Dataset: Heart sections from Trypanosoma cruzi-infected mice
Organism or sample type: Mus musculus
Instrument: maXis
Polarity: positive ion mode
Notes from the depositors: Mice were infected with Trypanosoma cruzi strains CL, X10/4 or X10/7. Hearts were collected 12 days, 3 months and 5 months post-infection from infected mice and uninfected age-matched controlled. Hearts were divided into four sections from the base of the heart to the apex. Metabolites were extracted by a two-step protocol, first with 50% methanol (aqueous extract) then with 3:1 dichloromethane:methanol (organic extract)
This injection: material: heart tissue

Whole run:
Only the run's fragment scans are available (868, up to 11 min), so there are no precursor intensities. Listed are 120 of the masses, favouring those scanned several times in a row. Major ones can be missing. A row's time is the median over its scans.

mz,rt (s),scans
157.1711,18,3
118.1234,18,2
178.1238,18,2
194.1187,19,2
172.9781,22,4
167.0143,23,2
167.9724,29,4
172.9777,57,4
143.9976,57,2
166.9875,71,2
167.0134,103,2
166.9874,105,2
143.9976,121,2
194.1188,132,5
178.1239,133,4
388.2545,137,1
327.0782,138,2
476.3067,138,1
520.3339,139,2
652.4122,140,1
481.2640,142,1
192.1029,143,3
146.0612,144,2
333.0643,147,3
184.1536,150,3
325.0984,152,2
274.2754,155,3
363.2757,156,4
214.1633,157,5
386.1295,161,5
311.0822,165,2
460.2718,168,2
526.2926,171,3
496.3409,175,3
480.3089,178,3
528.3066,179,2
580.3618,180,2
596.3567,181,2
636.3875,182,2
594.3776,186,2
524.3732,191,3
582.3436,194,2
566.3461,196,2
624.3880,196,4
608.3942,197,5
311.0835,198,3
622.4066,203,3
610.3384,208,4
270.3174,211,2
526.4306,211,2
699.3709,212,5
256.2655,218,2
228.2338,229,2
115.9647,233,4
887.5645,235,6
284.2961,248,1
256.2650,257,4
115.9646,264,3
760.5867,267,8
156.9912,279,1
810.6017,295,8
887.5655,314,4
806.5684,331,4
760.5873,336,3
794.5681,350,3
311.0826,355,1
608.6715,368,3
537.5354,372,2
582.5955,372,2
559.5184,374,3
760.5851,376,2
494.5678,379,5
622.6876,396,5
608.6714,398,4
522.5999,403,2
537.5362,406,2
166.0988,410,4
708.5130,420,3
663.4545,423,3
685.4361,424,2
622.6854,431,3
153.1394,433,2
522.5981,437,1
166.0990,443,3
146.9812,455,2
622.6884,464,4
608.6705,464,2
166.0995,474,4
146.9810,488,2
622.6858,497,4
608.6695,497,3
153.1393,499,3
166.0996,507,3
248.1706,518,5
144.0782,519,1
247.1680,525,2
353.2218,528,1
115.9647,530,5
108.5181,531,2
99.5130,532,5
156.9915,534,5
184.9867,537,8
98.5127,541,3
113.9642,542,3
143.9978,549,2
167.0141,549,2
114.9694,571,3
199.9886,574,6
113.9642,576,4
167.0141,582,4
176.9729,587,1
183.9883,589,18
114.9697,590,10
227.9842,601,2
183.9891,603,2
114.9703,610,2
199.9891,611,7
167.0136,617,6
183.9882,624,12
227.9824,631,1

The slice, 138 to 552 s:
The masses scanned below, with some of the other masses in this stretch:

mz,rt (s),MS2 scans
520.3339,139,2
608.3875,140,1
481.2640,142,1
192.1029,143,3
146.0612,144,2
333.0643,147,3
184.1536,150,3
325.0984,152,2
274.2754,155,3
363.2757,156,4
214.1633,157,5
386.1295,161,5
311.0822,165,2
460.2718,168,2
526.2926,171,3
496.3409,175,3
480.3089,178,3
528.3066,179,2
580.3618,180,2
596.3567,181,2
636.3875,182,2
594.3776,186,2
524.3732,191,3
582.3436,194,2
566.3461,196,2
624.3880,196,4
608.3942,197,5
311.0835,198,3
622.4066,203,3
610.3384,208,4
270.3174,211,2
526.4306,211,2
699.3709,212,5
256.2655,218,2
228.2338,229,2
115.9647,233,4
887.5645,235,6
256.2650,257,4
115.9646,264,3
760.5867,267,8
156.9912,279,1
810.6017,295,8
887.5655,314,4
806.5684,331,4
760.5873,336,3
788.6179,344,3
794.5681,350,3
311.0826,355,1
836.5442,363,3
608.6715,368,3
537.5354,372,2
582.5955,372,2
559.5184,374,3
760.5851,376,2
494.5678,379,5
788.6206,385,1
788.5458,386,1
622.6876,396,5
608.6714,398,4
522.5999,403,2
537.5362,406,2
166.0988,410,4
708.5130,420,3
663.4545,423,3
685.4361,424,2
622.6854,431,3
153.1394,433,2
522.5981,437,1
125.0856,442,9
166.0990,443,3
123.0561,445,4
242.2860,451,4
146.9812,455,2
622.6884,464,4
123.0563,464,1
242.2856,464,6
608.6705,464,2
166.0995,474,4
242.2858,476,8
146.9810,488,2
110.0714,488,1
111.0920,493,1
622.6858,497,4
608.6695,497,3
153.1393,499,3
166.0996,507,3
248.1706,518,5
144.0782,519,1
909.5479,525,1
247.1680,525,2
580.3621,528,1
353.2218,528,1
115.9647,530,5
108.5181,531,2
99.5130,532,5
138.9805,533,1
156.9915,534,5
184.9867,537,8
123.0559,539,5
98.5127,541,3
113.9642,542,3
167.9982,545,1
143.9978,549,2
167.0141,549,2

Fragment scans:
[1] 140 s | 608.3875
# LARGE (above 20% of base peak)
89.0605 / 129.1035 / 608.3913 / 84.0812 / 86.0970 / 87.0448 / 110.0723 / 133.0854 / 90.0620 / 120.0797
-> Tentative composition C26H58NO14+. A better scan would help confirm this.

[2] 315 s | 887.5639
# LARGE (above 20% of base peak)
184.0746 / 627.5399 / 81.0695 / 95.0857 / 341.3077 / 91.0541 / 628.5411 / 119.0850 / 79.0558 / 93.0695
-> By mass alone: 79.0558 C6H7+. No formula scored well. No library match.

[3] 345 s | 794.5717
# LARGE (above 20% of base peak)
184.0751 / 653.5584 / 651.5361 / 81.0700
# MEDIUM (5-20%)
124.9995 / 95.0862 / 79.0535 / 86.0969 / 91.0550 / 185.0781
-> The ion is C45H81NO8P+. Class: Glycerophospholipids.

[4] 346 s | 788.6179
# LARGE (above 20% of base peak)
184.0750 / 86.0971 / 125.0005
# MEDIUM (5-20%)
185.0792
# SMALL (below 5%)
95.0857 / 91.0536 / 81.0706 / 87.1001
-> Fragment formulas: 125.0005 C2H6O4P+, 86.0971 C5H12N+. PC 36:1, C44H86NO8P, [M+H]+; phosphatidylcholine by its class-specific fragments. Sum composition; the individual chains are not resolved.

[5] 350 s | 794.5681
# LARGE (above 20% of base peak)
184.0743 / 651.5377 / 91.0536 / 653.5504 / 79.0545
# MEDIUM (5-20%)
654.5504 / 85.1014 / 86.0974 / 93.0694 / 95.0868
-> The ion is C45H81NO8P+. Class: Glycerophospholipids.

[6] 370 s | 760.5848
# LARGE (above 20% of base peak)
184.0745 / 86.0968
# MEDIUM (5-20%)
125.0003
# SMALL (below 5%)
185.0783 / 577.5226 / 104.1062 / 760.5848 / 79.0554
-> Level 3: PC 34:1 | C42H82NO8P | [M+H]+.

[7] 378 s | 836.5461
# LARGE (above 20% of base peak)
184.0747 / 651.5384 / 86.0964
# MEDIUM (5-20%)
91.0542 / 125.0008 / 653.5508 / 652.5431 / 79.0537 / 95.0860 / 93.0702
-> Fragment formulas: 125.0008 C2H6O4P+, 91.0542 C7H7+, 86.0964 C5H12N+. Likely formula C46H78NO10P ([M+H]+, ion C46H79NO10P+). Class: Glycerophospholipids.

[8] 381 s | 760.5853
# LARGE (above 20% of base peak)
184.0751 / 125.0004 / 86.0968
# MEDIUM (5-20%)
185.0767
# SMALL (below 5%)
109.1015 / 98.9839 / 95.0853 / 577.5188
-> Fragments: 125.0004 C2H6O4P+, 86.0968 C5H12N+. Lipid: PC 34:1 (C42H82NO8P, [M+H]+).

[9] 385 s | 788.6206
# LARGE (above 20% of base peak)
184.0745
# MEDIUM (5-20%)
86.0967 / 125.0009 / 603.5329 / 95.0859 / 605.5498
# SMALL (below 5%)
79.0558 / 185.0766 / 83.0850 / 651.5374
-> [M+H]+ of PC 36:1, C44H86NO8P (rule-based lipid annotation). Sum composition; the individual chains are not resolved.

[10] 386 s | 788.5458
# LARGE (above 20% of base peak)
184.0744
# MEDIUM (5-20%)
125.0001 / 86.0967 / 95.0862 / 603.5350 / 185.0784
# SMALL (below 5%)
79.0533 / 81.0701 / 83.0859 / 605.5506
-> Likely the lipid PS 36:2 (C42H78NO10P, [M+H]+).

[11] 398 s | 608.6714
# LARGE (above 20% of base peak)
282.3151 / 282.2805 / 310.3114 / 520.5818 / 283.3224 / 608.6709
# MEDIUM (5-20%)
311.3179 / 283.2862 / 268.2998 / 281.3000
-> The ion is C41H86NO+.

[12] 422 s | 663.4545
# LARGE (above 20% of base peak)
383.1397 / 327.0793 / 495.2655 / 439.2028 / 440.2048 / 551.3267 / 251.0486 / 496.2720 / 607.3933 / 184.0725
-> The precursor loses C4H8 (butene) to 607.3933. C42H63O4P, [M+H]+: Tris(2,4-di-tert-butylphenyl)phosphate or an isomer (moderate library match). C(C)(C)(C)c1ccc(OP(=O)(Oc2ccc(C(C)(C)C)cc2C(C)(C)C)Oc2ccc(C(C)(C)C)cc2C(C)(C)C)c(C(C)(C)C)c1. Compound class: Organic acids and derivatives > Organic phosphoric acids and derivatives.

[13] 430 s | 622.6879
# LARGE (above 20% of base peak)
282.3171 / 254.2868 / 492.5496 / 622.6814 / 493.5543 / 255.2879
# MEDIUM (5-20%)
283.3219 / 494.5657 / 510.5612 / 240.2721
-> The ion is C42H88NO+.

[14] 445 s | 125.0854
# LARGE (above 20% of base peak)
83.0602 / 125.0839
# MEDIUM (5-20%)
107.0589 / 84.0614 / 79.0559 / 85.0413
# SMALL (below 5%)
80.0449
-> By mass alone: 79.0559 C6H7+. No formula scored well. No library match.

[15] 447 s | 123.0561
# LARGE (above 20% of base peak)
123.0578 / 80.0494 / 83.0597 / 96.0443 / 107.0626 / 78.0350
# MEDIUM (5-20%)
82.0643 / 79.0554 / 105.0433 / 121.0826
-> Precursor loses CH3NO to 78.0350. Candidate ion formulas, none certain: C6H7N2O+, score 0.83. If right, neutral C6H6N2O, [M+H]+. Under C6H7N2O+: assigned product ions: 96.0443 C5H6NO+, 80.0494 C5H6N+, 78.0350 C5H4N+. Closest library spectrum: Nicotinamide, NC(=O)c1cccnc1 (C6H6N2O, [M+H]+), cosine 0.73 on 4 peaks; too weak to name it.

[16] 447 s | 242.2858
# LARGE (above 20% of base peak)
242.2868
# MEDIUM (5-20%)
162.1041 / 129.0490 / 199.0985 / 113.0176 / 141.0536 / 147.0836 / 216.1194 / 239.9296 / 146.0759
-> Tentative composition C16H36N+. A better scan would help confirm this.

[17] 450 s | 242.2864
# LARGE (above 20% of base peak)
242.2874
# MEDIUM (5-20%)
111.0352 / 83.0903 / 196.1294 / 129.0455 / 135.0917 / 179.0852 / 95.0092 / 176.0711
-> Tentative composition C16H36N+. A better scan would help confirm this.

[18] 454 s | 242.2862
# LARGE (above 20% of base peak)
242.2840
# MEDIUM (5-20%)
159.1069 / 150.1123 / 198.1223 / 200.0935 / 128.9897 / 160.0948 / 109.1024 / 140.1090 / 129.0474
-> Tentative composition C16H36N+. A better scan would help confirm this.

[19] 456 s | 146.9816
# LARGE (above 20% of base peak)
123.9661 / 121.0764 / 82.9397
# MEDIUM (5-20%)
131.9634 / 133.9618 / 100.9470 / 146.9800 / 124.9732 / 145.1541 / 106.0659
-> Reads as inorganic or metal-containing ion.

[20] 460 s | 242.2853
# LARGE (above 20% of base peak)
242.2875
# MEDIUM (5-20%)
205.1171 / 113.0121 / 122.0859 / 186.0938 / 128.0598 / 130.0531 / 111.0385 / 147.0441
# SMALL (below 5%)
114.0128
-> The ion is C16H36N+. A better scan would help confirm this.

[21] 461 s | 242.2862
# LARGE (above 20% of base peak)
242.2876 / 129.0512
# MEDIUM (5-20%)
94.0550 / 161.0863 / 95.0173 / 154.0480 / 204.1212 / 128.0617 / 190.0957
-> The ion is C16H36N+. A better scan would help confirm this.

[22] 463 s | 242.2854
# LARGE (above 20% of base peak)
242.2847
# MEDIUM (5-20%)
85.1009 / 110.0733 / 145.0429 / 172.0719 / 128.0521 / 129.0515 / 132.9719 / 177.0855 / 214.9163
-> The ion is C16H36N+. A better scan would help confirm this.

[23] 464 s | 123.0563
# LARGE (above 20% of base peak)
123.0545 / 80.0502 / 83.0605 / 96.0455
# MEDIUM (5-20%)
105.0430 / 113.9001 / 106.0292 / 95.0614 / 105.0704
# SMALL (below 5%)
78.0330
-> Precursor loses HCN to 96.0455, HNCO to 80.0502. Assigned product ions: 106.0292 C6H4NO+, 96.0455 C5H6NO+, 95.0614 C5H7N2+, 80.0502 C5H6N+, 78.0330 C5H4N+. Likely Nicotinamide, NC(=O)c1cccnc1 (C6H6N2O, [M+H]+). Class: Pyridines and derivatives.
Candidates for C6H6N2O [M+H]+, with the chance of each: Nicotinamide, NC(=O)c1cccnc1 84%; none of these 16%

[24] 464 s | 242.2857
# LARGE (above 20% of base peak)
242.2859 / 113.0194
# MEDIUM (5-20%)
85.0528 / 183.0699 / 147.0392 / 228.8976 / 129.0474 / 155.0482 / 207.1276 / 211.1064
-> Tentative composition C16H36N+. A better scan would help confirm this.

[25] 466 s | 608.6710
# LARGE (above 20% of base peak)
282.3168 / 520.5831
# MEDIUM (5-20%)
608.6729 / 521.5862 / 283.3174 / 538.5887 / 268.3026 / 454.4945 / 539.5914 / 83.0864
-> Tentative composition C41H86NO+. A better scan would help confirm this.

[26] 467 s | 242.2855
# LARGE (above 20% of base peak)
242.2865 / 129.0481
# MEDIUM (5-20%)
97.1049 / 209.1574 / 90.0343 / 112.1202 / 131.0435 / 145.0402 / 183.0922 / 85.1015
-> The ion is C16H36N+. A better scan would help confirm this.

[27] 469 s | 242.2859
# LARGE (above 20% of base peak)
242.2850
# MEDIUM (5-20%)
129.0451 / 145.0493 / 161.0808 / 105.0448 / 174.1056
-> Tentative composition C16H36N+.

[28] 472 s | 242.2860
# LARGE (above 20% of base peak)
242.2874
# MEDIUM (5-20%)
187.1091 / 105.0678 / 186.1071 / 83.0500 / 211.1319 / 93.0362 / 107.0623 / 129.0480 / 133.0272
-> The ion is C16H36N+. A better scan would help confirm this.

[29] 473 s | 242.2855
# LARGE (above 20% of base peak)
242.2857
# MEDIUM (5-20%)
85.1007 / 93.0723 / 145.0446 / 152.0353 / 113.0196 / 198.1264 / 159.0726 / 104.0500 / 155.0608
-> Tentative composition C16H36N+.

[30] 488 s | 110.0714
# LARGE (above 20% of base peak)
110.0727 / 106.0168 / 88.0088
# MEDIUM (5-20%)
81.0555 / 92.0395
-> Likely formula C5H7N3 ([M+H]+, ion C5H8N3+).

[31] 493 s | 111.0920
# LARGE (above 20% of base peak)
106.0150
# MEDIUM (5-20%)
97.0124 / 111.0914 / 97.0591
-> Tentative composition C6H11N2+. Some main peaks are unassigned, so the spectrum may be mixed.

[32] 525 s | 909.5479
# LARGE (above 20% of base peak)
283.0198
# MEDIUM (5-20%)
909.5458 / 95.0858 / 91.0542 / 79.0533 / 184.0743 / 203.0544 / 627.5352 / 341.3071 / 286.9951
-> Tentatively the lipid PI 38:4 (C47H83O13P, [M+Na]+).

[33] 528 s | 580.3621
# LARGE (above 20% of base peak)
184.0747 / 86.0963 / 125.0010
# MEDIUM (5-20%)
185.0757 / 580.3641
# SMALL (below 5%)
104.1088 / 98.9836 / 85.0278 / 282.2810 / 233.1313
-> Likely formula C28H54NO9P ([M+H]+, ion C28H55NO9P+). Class: Glycerophospholipids.

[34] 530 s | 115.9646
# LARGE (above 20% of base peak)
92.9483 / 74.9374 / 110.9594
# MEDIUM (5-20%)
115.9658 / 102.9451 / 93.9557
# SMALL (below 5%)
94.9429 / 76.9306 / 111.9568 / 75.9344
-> Reads as inorganic or metal-containing ion.

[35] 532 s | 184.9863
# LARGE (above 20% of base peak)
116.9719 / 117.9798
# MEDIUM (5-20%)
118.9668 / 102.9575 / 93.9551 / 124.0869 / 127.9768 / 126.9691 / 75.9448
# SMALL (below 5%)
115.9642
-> Reads as inorganic or metal-containing ion.

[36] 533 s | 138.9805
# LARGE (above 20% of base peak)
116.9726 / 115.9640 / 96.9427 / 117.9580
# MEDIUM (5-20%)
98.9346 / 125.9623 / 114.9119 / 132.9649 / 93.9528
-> Reads as inorganic or metal-containing ion.

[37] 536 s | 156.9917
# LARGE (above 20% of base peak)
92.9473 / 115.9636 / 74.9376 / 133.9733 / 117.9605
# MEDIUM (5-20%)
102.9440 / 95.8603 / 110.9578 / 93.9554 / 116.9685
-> Reads as inorganic or metal-containing ion.

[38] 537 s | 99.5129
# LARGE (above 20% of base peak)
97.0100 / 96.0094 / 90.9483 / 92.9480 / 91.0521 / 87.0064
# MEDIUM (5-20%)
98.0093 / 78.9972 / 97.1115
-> No formula scored well. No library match.

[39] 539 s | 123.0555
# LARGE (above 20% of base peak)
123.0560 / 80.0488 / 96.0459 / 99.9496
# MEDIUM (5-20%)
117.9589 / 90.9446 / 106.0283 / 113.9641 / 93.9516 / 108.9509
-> Precursor loses NH3 to 106.0283, HCN to 96.0459. [M+H]+ of C6H6N2O; a weak lead is Nicotinamide, NC(=O)c1cccnc1 or something close to it. Class: Pyridines and derivatives. A better scan would help confirm this.
Candidates for C6H6N2O [M+H]+, with the chance of each: Nicotinamide, NC(=O)c1cccnc1 30%; Isonicotinamide, NC(=O)c1ccncc1 9%; none of these 61%

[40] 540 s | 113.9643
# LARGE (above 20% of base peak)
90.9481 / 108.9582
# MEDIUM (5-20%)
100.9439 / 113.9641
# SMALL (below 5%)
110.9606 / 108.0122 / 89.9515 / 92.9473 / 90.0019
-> Probably not a sample metabolite as such: iron adduct ion, FeC2H4NO+.

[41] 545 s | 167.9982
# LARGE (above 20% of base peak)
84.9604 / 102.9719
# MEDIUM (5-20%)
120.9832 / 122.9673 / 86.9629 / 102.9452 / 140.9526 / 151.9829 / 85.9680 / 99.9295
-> Reads as inorganic or metal-containing ion. A better scan would help confirm this.

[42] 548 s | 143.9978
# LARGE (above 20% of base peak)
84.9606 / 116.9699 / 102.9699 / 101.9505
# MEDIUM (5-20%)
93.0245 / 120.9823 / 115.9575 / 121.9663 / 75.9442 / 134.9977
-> Reads as inorganic or metal-containing ion. A better scan would help confirm this.

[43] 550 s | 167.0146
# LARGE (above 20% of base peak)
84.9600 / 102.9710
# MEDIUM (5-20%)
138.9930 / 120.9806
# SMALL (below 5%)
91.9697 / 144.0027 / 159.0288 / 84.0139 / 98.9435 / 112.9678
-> Reads as inorganic or metal-containing ion.

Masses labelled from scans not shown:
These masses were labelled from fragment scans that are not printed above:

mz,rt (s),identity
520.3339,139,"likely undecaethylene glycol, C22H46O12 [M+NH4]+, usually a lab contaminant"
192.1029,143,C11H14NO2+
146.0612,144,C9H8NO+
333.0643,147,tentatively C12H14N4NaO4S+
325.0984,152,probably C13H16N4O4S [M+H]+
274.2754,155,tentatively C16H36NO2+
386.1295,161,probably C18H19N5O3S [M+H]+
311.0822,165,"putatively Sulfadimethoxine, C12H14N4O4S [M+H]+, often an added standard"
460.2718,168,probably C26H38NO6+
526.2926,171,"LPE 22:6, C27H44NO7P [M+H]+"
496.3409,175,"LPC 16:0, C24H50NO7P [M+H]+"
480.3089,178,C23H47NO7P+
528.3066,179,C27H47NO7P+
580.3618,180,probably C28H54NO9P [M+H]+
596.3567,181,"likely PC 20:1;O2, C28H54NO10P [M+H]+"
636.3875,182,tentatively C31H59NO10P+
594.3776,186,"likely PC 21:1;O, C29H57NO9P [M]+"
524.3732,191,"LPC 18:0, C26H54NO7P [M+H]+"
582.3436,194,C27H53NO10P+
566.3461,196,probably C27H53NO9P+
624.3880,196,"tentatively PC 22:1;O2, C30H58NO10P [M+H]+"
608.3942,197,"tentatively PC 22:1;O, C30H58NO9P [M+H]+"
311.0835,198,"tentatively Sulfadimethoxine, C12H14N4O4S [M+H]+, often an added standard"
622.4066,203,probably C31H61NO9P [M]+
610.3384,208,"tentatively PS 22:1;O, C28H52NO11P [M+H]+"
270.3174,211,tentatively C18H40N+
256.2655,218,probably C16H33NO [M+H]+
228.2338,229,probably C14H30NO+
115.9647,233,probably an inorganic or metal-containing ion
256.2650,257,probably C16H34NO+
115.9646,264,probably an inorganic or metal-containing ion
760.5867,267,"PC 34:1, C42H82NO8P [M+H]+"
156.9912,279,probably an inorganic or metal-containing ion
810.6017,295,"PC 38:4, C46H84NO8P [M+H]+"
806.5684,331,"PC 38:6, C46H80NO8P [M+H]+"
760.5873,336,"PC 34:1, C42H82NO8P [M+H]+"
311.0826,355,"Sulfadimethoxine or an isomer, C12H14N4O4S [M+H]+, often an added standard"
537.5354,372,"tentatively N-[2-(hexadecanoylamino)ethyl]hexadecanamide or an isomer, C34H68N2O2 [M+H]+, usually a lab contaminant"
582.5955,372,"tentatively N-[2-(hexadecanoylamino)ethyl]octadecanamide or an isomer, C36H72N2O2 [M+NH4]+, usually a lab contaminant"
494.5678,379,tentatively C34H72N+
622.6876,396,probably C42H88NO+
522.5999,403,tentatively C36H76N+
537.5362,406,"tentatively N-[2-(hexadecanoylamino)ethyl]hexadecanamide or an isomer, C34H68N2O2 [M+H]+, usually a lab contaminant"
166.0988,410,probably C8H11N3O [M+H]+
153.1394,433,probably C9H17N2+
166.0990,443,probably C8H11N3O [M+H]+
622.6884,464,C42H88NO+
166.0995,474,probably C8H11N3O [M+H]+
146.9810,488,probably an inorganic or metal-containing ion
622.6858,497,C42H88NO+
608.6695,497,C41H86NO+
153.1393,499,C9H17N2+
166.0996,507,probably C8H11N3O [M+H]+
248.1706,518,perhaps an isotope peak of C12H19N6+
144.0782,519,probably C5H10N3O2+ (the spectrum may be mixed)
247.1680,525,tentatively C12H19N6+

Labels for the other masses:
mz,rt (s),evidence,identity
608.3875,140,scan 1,"tentatively C26H58NO14+, in a PEG-type series, so probably a contaminant"
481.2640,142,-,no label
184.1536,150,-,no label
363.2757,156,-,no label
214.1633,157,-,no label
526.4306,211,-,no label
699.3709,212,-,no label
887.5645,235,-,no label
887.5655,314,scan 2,no label
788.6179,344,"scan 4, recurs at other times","PC 36:1, C44H86NO8P [M+H]+ (perhaps background, or a peak's tail)"
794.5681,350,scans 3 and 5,C45H81NO8P+
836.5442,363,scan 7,probably C46H78NO10P [M+H]+
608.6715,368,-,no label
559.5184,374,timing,"probably [M+Na]+ of the molecule that gives 537.5354 (tentatively N-[2-(hexadecanoylamino)ethyl]hexadecanamide or an isomer), usually a lab contaminant"
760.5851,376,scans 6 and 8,"PC 34:1, C42H82NO8P [M+H]+"
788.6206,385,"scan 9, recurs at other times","PC 36:1, C44H86NO8P [M+H]+ (perhaps background, or a peak's tail)"
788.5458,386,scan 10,"likely PS 36:2, C42H78NO10P [M+H]+"
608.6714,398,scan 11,C41H86NO+
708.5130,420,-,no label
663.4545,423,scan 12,"tentatively Tris(2,4-di-tert-butylphenyl)phosphate or an isomer, C42H63O4P [M+H]+, usually a lab contaminant"
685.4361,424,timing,"probably [M+Na]+ of the molecule that gives 663.4545 (tentatively Tris(2,4-di-tert-butylphenyl)phosphate or an isomer), usually a lab contaminant"
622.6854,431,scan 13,C42H88NO+
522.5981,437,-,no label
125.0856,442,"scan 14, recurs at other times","no label (perhaps background, or a peak's tail)"
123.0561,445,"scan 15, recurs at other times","no label (perhaps background, or a peak's tail)"
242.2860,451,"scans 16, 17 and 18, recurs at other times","tentatively C16H36N+ (perhaps background, or a peak's tail)"
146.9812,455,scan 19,probably an inorganic or metal-containing ion
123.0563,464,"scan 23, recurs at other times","likely Nicotinamide, C6H6N2O [M+H]+ (perhaps background, or a peak's tail)"
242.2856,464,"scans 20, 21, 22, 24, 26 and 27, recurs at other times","probably C16H36N+ (perhaps background, or a peak's tail)"
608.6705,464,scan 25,tentatively C41H86NO+
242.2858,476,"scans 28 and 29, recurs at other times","probably C16H36N+ (perhaps background, or a peak's tail)"
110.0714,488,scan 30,probably C5H7N3 [M+H]+
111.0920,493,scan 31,tentatively C6H11N2+ (the spectrum may be mixed)
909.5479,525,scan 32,"tentatively PI 38:4, C47H83O13P [M+Na]+"
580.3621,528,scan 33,probably C28H54NO9P [M+H]+
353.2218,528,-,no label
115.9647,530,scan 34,probably an inorganic or metal-containing ion
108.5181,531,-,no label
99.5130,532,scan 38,no label
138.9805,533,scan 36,probably an inorganic or metal-containing ion
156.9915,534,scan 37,probably an inorganic or metal-containing ion
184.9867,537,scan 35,probably an inorganic or metal-containing ion
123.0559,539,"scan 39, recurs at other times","tentatively Nicotinamide or an isomer, C6H6N2O [M+H]+ (perhaps background, or a peak's tail)"
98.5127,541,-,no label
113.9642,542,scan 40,probably an iron adduct ion
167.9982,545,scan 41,probably an inorganic or metal-containing ion
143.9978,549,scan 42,probably an inorganic or metal-containing ion
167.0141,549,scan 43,probably an inorganic or metal-containing ion

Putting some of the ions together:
- At 372 s, 2 masses probably come from one molecule, tentatively N-[2-(hexadecanoylamino)ethyl]hexadecanamide or an isomer (C34H68N2O2), usually a lab contaminant: 537.5354 [M+H]+ and 559.5184 [M+Na]+.
- At 423 s, 2 masses probably come from one molecule, tentatively Tris(2,4-di-tert-butylphenyl)phosphate or an isomer (C42H63O4P), usually a lab contaminant: 663.4545 [M+H]+ and 685.4361 [M+Na]+.